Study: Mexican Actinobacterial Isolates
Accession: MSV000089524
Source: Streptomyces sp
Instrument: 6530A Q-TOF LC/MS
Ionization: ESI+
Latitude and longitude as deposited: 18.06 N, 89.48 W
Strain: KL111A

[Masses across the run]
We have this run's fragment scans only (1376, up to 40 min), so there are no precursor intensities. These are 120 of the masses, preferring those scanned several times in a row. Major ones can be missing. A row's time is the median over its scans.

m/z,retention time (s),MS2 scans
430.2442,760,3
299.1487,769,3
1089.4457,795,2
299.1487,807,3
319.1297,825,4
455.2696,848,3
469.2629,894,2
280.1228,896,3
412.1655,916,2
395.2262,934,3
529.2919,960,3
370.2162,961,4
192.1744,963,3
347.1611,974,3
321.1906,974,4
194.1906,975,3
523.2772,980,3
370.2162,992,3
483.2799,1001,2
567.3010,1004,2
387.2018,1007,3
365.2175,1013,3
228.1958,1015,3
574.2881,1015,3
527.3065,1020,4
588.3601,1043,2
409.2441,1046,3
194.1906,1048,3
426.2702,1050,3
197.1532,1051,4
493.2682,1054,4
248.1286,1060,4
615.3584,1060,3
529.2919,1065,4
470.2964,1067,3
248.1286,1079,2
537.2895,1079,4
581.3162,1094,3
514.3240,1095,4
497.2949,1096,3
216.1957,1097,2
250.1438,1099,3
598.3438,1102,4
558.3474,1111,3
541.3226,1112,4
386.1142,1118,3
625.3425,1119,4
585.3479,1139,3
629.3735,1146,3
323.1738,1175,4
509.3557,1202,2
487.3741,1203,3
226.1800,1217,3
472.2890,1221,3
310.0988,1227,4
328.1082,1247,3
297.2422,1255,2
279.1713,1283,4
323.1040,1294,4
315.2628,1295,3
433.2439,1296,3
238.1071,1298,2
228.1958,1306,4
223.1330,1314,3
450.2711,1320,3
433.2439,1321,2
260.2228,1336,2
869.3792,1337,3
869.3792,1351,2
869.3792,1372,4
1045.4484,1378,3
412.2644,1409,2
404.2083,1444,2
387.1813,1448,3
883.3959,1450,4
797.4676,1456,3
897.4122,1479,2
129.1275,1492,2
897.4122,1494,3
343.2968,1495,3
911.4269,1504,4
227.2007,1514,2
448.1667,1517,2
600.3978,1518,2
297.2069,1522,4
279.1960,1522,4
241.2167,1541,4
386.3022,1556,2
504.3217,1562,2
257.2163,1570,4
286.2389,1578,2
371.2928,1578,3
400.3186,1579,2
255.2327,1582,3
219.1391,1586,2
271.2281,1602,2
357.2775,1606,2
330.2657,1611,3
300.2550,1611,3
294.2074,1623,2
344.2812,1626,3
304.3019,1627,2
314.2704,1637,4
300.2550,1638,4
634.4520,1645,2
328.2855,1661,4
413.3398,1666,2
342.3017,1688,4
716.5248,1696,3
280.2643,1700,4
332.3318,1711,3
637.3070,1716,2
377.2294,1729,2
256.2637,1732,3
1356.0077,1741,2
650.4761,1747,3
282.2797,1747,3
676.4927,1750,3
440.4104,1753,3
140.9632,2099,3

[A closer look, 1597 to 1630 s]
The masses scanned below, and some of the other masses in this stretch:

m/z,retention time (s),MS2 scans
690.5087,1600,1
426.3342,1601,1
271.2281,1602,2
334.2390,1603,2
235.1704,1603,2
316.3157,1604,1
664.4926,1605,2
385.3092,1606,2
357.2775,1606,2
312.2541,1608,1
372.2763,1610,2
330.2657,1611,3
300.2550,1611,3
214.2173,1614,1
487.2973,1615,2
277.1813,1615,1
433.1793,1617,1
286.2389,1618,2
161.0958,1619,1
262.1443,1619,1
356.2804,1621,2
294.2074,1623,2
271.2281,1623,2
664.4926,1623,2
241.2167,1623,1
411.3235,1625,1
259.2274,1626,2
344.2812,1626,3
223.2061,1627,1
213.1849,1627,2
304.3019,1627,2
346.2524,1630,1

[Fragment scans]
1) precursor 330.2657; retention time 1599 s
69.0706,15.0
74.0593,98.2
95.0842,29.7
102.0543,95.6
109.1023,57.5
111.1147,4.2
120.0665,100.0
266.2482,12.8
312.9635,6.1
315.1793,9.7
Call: Ion C18H36NO4+, likely [M+H]+ of C18H35NO4; structure open.
Structure candidates for C18H35NO4 [M+H]+, most likely first: 2-[2-hydroxyethyl(tetradecanoyl)amino]acetic acid, CCCCCCCCCCCCCC(=O)N(CCO)CC(=O)O 43%; Thr-C14:0, CCCCCCCCCCCCCC(=O)NC(C(=O)O)C(C)O 5%; something else 52%
Peak assignments: 266.2482 C17H32NO+ loss of CH2O2 + H2O; 120.0665 C4H10NO3+; 111.1147 C8H15+; 109.1023 C8H13+; 102.0543 C4H8NO2+; 95.0842 C7H11+; 74.0593 C3H8NO+; 69.0706 C5H9+

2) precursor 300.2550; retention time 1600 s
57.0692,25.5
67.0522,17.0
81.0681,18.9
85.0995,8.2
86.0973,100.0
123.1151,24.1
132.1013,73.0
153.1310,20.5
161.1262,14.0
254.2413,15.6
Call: Ion C17H34NO3+, likely [M+H]+ of C17H33NO3; structure open.
Peak assignments: 132.1013 C6H14NO2+; 123.1151 C9H15+; 86.0973 C5H12N+; 85.0995 C6H13+; 81.0681 C6H9+; 67.0522 C5H7+; 57.0692 C4H9+

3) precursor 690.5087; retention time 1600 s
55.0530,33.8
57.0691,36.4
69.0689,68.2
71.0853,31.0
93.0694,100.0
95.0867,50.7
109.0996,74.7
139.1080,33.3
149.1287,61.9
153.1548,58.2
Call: Ion C37H73NO8P+, likely [M+NH4]+ of C37H69O8P; structure open.
Peak assignments: 109.0996 C8H13+; 95.0867 C7H11+; 93.0694 C7H9+; 71.0853 C5H11+; 69.0689 C5H9+; 57.0691 C4H9+; 55.0530 C4H7+

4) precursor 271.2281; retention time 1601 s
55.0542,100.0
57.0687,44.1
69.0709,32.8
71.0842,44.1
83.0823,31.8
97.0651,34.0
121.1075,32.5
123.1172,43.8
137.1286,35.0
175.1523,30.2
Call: Tentative composition C16H31O3+.
Peak assignments: 123.1172 C9H15+; 97.0651 C6H9O+; 71.0842 C5H11+; 69.0709 C5H9+; 57.0687 C4H9+; 55.0542 C4H7+

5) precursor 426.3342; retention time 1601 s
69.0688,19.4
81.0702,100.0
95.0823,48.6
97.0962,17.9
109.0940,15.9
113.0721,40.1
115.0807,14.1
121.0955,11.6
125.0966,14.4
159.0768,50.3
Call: A weak lead: FA 17:1 amide of citrulline, C23H43N3O4, [M+H]+.
Peak assignments: 159.0768 C6H11N2O3+; 125.0966 C8H13O+; 121.0955 C4H13N2O2+; 113.0721 C5H9N2O+; 81.0702 C6H9+; 69.0688 C5H9+

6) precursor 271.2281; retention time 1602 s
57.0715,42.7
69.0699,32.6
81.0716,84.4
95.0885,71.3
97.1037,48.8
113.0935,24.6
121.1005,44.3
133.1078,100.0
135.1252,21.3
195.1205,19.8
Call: Tentative composition C16H31O3+. Much of the strong signal is not assigned to this ion.

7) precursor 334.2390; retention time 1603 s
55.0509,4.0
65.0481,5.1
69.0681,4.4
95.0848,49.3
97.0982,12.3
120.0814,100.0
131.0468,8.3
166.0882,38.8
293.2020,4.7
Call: Ion C20H32NO3+, likely [M+H]+ of C20H31NO3; structure open. Likely class: Carboxylic acids and derivatives.
Peak assignments: 120.0814 C8H10N+; 95.0848 C7H11+; 69.0681 C5H9+

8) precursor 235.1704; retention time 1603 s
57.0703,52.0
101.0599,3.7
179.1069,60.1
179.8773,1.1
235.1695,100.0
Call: [M+H]+ of C15H22O2; a weak lead is 3,5-Ditert-butyl-4-hydroxybenzaldehyde, CC(C)(C)c1cc(C=O)cc(C(C)(C)C)c1O or something close to it.
Structure candidates for C15H22O2 [M+H]+, most likely first: 3,5-Ditert-butyl-4-hydroxybenzaldehyde, CC(C)(C)c1cc(C=O)cc(C(C)(C)C)c1O 46%; 3,5-Di-tert-butylsalicylaldehyde, CC(C)(C)c1cc(C=O)c(O)c(C(C)(C)C)c1 5%; something else 49%
Peak assignments: 235.1695 precursor; 179.1069 C11H15O2+ loss of C4H8; 101.0599 C5H9O2+; 57.0703 C4H9+

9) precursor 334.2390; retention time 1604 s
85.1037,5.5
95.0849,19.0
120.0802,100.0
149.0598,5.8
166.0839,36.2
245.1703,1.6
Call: Ion C20H32NO3+, likely [M+H]+ of C20H31NO3; structure open. Likely class: Carboxylic acids and derivatives.
Peak assignments: 166.0839 C9H12NO2+; 149.0598 C9H9O2+; 120.0802 C8H10N+; 95.0849 C7H11+

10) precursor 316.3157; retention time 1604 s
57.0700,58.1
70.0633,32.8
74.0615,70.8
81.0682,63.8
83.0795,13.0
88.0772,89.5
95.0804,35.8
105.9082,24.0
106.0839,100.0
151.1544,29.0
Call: Fragments with one fitting formula: 88.0772 C4H10NO+, 74.0615 C3H8NO+, 70.0633 C4H8N+, 57.0700 C4H9+. Commonly read as 70.0633 (proline immonium), though other structures fit.

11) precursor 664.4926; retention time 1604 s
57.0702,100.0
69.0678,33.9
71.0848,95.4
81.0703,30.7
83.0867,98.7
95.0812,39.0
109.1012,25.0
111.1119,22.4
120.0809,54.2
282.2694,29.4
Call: [M+H]+ of PE 30:0, C35H70NO8P.
Peak assignments: 120.0809 C8H10N+; 109.1012 C8H13+; 83.0867 C6H11+; 81.0703 C6H9+; 71.0848 C5H11+; 69.0678 C5H9+; 57.0702 C4H9+

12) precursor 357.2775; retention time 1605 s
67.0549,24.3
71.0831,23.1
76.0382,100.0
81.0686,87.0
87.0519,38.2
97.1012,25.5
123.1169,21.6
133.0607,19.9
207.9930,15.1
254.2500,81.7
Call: Tentative composition C19H37N2O4+.
Peak assignments: 254.2500 C16H32NO+; 133.0607 C4H9N2O3+; 123.1169 C9H15+; 97.1012 C7H13+; 81.0686 C6H9+; 76.0382 C2H6NO2+; 67.0549 C5H7+

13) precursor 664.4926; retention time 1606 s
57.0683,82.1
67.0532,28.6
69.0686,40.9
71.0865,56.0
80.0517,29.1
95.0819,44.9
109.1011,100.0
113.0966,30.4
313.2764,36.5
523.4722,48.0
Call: Lipid: PE 30:0 (C35H70NO8P, [M+H]+). Only the total of carbons and double bonds is known.
Peak assignments: 523.4722 C33H63O4+; 113.0966 C7H13O+; 109.1011 C8H13+; 71.0865 C5H11+; 69.0686 C5H9+; 67.0532 C5H7+; 57.0683 C4H9+

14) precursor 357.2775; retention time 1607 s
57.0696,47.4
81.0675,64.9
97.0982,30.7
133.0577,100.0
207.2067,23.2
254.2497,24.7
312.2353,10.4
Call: Ion C19H37N2O4+, likely [M+H]+ of C19H36N2O4; structure open. Much of the strong signal is not assigned to this ion.

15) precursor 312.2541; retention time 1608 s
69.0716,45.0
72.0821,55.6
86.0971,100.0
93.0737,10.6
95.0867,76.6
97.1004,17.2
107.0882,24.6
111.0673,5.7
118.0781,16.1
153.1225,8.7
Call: Level 3: C18H33NO3 | [M+H]+ | FA 12:1 amide of leucine or isomer. Double-bond position and branching are not determined.
Peak assignments: 97.1004 C7H13+; 95.0867 C7H11+; 86.0971 C5H12N+; 72.0821 C4H10N+

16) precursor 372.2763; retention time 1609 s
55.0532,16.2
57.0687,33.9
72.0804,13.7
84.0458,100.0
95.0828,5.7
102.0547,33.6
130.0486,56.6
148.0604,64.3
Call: Ion C20H38NO5+, likely [M+H]+ of C20H37NO5; structure open.
Structure candidates for C20H37NO5 [M+H]+, most likely first: 2-(pentadecanoylamino)pentanedioic acid, CCCCCCCCCCCCCCC(=O)NC(CCC(=O)O)C(=O)O (in silico) 10%; something else 90%
Peak assignments: 148.0604 C5H10NO4+; 130.0486 C5H8NO3+; 102.0547 C4H8NO2+; 84.0458 C4H6NO+; 72.0804 C4H10N+; 57.0687 C4H9+; 55.0532 C4H7+

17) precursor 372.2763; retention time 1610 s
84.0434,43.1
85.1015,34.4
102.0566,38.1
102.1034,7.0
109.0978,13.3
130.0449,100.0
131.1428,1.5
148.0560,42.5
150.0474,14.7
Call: Level 2: C20H37NO5 | [M+H]+ | CCCCCCCCCCCCCCC(=O)NC(CCC(=O)O)C(=O)O Chain, branch and double-bond positions are not determined.
Peak assignments: 85.1015 C6H13+; 84.0434 C4H6NO+

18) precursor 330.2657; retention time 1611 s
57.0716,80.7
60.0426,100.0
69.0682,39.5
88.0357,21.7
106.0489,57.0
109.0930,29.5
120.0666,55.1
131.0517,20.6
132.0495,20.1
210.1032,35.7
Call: Ion C18H36NO4+, likely [M+H]+ of C18H35NO4; structure open. Likely class: Carboxylic acids and derivatives.
Structure candidates for C18H35NO4 [M+H]+, most likely first: Ser-C15:0, CCCCCCCCCCCCCCC(=O)NC(CO)C(=O)O (in silico) 4%; something else 96%
Peak assignments: 120.0666 C4H10NO3+; 106.0489 C3H8NO3+; 69.0682 C5H9+; 60.0426 C2H6NO+; 57.0716 C4H9+

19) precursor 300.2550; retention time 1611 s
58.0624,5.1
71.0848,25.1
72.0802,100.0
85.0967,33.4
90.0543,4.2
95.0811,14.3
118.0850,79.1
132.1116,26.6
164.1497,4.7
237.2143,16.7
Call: Ion C17H34NO3+, likely [M+H]+ of C17H33NO3; structure open. Likely class: Carboxylic acids and derivatives.
Structure candidates for C17H33NO3 [M+H]+, most likely first: 2-(dodecanoylamino)pentanoic acid, CCCCCCCCCCCC(=O)NC(CCC)C(=O)O 23%; Val-C12:0, CCCCCCCCCCCC(=O)NC(C(=O)O)C(C)C 13%; something else 64%
Peak assignments: 118.0850 C5H12NO2+; 90.0543 C3H8NO2+; 72.0802 C4H10N+; 71.0848 C5H11+

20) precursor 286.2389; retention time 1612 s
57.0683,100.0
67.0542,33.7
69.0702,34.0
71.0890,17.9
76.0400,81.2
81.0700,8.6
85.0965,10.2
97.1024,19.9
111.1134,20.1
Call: Formula C16H31NO3, ion [M+H]+. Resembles Gly-C14:0 (CCCCCCCCCCCCCC(=O)NCC(=O)O) but not peak for peak; possibly an isomer. Branching and double-bond position are not determined by this spectrum.
Peak assignments: 97.1024 C7H13+; 81.0700 C6H9+; 76.0400 C2H6NO2+; 69.0702 C5H9+; 67.0542 C5H7+; 57.0683 C4H9+

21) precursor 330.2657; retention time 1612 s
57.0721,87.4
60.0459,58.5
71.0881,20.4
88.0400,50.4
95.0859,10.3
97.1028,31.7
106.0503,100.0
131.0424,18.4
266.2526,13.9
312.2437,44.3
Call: Ion C18H36NO4+, likely [M+H]+ of C18H35NO4; structure open. Likely class: Carboxylic acids and derivatives.
Peak assignments: 106.0503 C3H8NO3+; 97.1028 C7H13+; 95.0859 C7H11+; 88.0400 C3H6NO2+; 60.0459 C2H6NO+

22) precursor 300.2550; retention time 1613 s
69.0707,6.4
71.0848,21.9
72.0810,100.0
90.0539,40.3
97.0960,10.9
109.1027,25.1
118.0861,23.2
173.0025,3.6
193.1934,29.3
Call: Ion C17H34NO3+, likely [M+H]+ of C17H33NO3; structure open.
Peak assignments: 193.1934 C14H25+; 118.0861 C5H12NO2+; 109.1027 C8H13+; 90.0539 C3H8NO2+; 72.0810 C4H10N+; 71.0848 C5H11+; 69.0707 C5H9+

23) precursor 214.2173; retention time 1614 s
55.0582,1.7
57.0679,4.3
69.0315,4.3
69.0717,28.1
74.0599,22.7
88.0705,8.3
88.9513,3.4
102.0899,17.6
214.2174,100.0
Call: Ion C13H28NO+, likely [M+H]+ of C13H27NO; structure open.
Structure candidates for C13H27NO [M+H]+, most likely first: Tridecanamide, CCCCCCCCCCCCC(N)=O 46%; something else 54%
Peak assignments: 214.2174 precursor; 102.0899 C5H12NO+; 74.0599 C3H8NO+; 69.0315 C4H5O+; 57.0679 C4H9+

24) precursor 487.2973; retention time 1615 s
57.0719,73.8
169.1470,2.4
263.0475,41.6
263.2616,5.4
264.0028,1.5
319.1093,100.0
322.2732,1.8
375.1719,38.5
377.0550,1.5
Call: Ion C29H44O4P+, likely [M+H]+ of C29H43O4P; structure open.
Structure candidates for C29H43O4P [M+H]+, most likely first: CC(C)(C)c1cc2c(c(C(C)(C)C)c1)OP(=O)(O)Oc1c(cc(C(C)(C)C)cc1C(C)(C)C)C2 53%; CC(C)(C)c1ccc2c(C(C)(C)C)c1Cc1c(C(C)(C)C)ccc(c1C(C)(C)C)OP(=O)(O)O2 4%; COP1(=O)Oc2c(cc(C(C)(C)C)cc2C(C)(C)C)-c2cc(C(C)(C)C)cc(C(C)(C)C)c2O1 4%; CC(C)(C)c1cc2c(c(C(C)(C)C)c1)Cc1c(cc(C(C)(C)C)cc1C(C)(C)C)OP(=O)(O)O2 4%; something else 35%
Peak assignments: 375.1719 C21H28O4P+; 319.1093 C17H20O4P+

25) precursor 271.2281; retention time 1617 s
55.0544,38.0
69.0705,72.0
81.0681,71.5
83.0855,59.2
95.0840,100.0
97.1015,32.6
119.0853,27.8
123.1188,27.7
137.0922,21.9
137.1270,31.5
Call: Ion formula C16H31O3+; adduct and structure open.
Structure candidates for C16H30O3 [M+H]+, most likely first: 9-Oxohexadecanoic acid, CCCCCCCC(=O)CCCCCCCC(=O)O 23%; 10-keto palmitic acid, CCCCCCC(=O)CCCCCCCCC(=O)O 5%; something else 72%
Peak assignments: 119.0853 C9H11+; 97.1015 C7H13+; 95.0840 C7H11+; 83.0855 C6H11+; 81.0681 C6H9+; 69.0705 C5H9+; 55.0544 C4H7+

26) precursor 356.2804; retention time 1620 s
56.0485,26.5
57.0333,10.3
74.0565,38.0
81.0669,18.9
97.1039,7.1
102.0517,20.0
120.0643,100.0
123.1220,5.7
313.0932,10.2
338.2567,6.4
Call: Tentative composition C20H38NO4+. A better scan would help confirm this.
Peak assignments: 120.0643 C4H10NO3+; 57.0333 C3H5O+; 56.0485 C3H6N+

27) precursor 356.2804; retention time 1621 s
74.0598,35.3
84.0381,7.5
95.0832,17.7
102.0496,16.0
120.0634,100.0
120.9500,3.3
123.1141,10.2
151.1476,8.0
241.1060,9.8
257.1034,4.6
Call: Tentative composition C20H38NO4+. Likely class: Carboxylic acids and derivatives.
Peak assignments: 151.1476 C11H19+; 120.0634 C4H10NO3+; 74.0598 C3H8NO+

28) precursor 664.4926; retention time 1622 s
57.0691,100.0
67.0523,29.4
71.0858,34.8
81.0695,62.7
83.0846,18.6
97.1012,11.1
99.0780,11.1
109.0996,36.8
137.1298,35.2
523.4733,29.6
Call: Likely the lipid PE 30:0 (C35H70NO8P, [M+H]+).
Peak assignments: 523.4733 C33H63O4+; 109.0996 C8H13+; 97.1012 C7H13+; 83.0846 C6H11+; 81.0695 C6H9+; 71.0858 C5H11+; 67.0523 C5H7+; 57.0691 C4H9+

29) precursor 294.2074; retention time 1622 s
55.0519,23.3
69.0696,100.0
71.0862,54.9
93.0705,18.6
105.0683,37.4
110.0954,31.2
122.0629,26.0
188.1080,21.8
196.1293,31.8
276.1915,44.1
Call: Tentative composition C17H28NO3+.
Peak assignments: 110.0954 C7H12N+; 105.0683 C8H9+; 93.0705 C7H9+; 71.0862 C5H11+; 69.0696 C5H9+

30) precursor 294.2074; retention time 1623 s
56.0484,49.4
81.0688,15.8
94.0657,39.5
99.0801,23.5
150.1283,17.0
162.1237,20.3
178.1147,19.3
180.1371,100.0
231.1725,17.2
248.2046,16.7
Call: Tentative composition C17H28NO3+.
Peak assignments: 231.1725 C16H23O+ loss of CH5NO2; 180.1371 C11H18NO+; 150.1283 C10H16N+; 99.0801 C6H11O+; 94.0657 C6H8N+; 81.0688 C6H9+; 56.0484 C3H6N+

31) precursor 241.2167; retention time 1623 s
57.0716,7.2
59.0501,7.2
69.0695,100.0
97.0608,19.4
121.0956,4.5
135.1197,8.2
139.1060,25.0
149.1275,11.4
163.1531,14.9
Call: Ion C15H29O2+, likely [M+H]+ of C15H28O2; structure open.
Structure candidates for C15H28O2 [M+H]+, most likely first: Citronellyl valerate, CCCCC(=O)OCCC(C)CCC=C(C)C 34%; Cyclopentadecanolide, O=C1CCCCCCCCCCCCCCO1 11%; something else 55%
Peak assignments: 69.0695 C5H9+; 59.0501 C3H7O+; 57.0716 C4H9+

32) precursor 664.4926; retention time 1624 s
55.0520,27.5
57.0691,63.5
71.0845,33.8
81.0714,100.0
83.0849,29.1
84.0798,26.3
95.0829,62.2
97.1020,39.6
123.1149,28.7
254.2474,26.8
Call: Likely the lipid PE 30:0 (C35H70NO8P, [M+H]+).
Peak assignments: 254.2474 C16H32NO+; 123.1149 C9H15+; 97.1020 C7H13+; 84.0798 C5H10N+; 83.0849 C6H11+; 81.0714 C6H9+; 71.0845 C5H11+; 57.0691 C4H9+

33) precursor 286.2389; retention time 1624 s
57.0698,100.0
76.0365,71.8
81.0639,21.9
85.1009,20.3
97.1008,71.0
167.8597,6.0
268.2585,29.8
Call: Ion formula C16H32NO3+; adduct and structure open.
Peak assignments: 97.1008 C7H13+; 85.1009 C6H13+; 57.0698 C4H9+

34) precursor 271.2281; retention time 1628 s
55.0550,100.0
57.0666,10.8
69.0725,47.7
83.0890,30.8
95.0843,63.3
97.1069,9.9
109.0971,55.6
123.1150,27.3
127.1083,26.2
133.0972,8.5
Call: Tentative composition C16H31O3+.
Structure candidates for C16H30O3 [M+H]+, most likely first: Malyngolide, CCCCCCCCCC1(CO)CCC(C)C(=O)O1 16%; something else 84%
Peak assignments: 123.1150 C9H15+; 95.0843 C7H11+; 55.0550 C4H7+

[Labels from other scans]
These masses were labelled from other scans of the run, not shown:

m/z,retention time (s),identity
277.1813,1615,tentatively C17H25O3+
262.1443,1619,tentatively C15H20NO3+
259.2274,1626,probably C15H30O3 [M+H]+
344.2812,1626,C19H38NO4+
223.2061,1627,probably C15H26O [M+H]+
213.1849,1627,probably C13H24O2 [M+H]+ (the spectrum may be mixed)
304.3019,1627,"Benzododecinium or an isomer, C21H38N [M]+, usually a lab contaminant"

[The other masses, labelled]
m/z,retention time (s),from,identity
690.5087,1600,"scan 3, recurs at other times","probably C37H69O8P [M+NH4]+ (perhaps background, or a peak's tail)"
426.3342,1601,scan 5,"tentatively FA 17:1 amide of citrulline, C23H43N3O4 [M+H]+"
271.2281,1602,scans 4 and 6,tentatively C16H31O3+
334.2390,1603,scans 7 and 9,probably C20H31NO3 [M+H]+
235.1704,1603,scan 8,"tentatively 3,5-Ditert-butyl-4-hydroxybenzaldehyde or an isomer, C15H22O2 [M+H]+, usually a lab contaminant"
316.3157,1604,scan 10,unknown
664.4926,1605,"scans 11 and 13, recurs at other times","PE 30:0, C35H70NO8P [M+H]+ (perhaps background, or a peak's tail)"
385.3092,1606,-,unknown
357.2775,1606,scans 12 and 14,probably C19H36N2O4 [M+H]+ (the spectrum may be mixed)
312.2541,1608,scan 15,"tentatively FA 12:1 amide of leucine or an isomer, C18H33NO3 [M+H]+"
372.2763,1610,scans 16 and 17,"putatively CCCCCCCCCCCCCCC(=O)NC(CCC(=O)O)C(=O)O or an isomer, C20H37NO5 [M+H]+"
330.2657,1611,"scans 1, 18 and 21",probably C18H35NO4 [M+H]+
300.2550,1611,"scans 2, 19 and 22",probably C17H33NO3 [M+H]+
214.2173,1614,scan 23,probably C13H27NO [M+H]+
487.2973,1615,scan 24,"probably C29H43O4P [M+H]+, in a PEG-type series, so probably a contaminant"
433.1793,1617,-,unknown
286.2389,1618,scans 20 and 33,"tentatively Gly-C14:0 or an isomer, C16H31NO3 [M+H]+"
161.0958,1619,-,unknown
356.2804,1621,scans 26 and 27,tentatively C20H38NO4+
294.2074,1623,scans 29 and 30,tentatively C17H28NO3+
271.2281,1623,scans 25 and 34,C16H31O3+
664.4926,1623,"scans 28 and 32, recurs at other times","likely PE 30:0, C35H70NO8P [M+H]+ (perhaps background, or a peak's tail)"
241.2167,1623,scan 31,probably C15H28O2 [M+H]+
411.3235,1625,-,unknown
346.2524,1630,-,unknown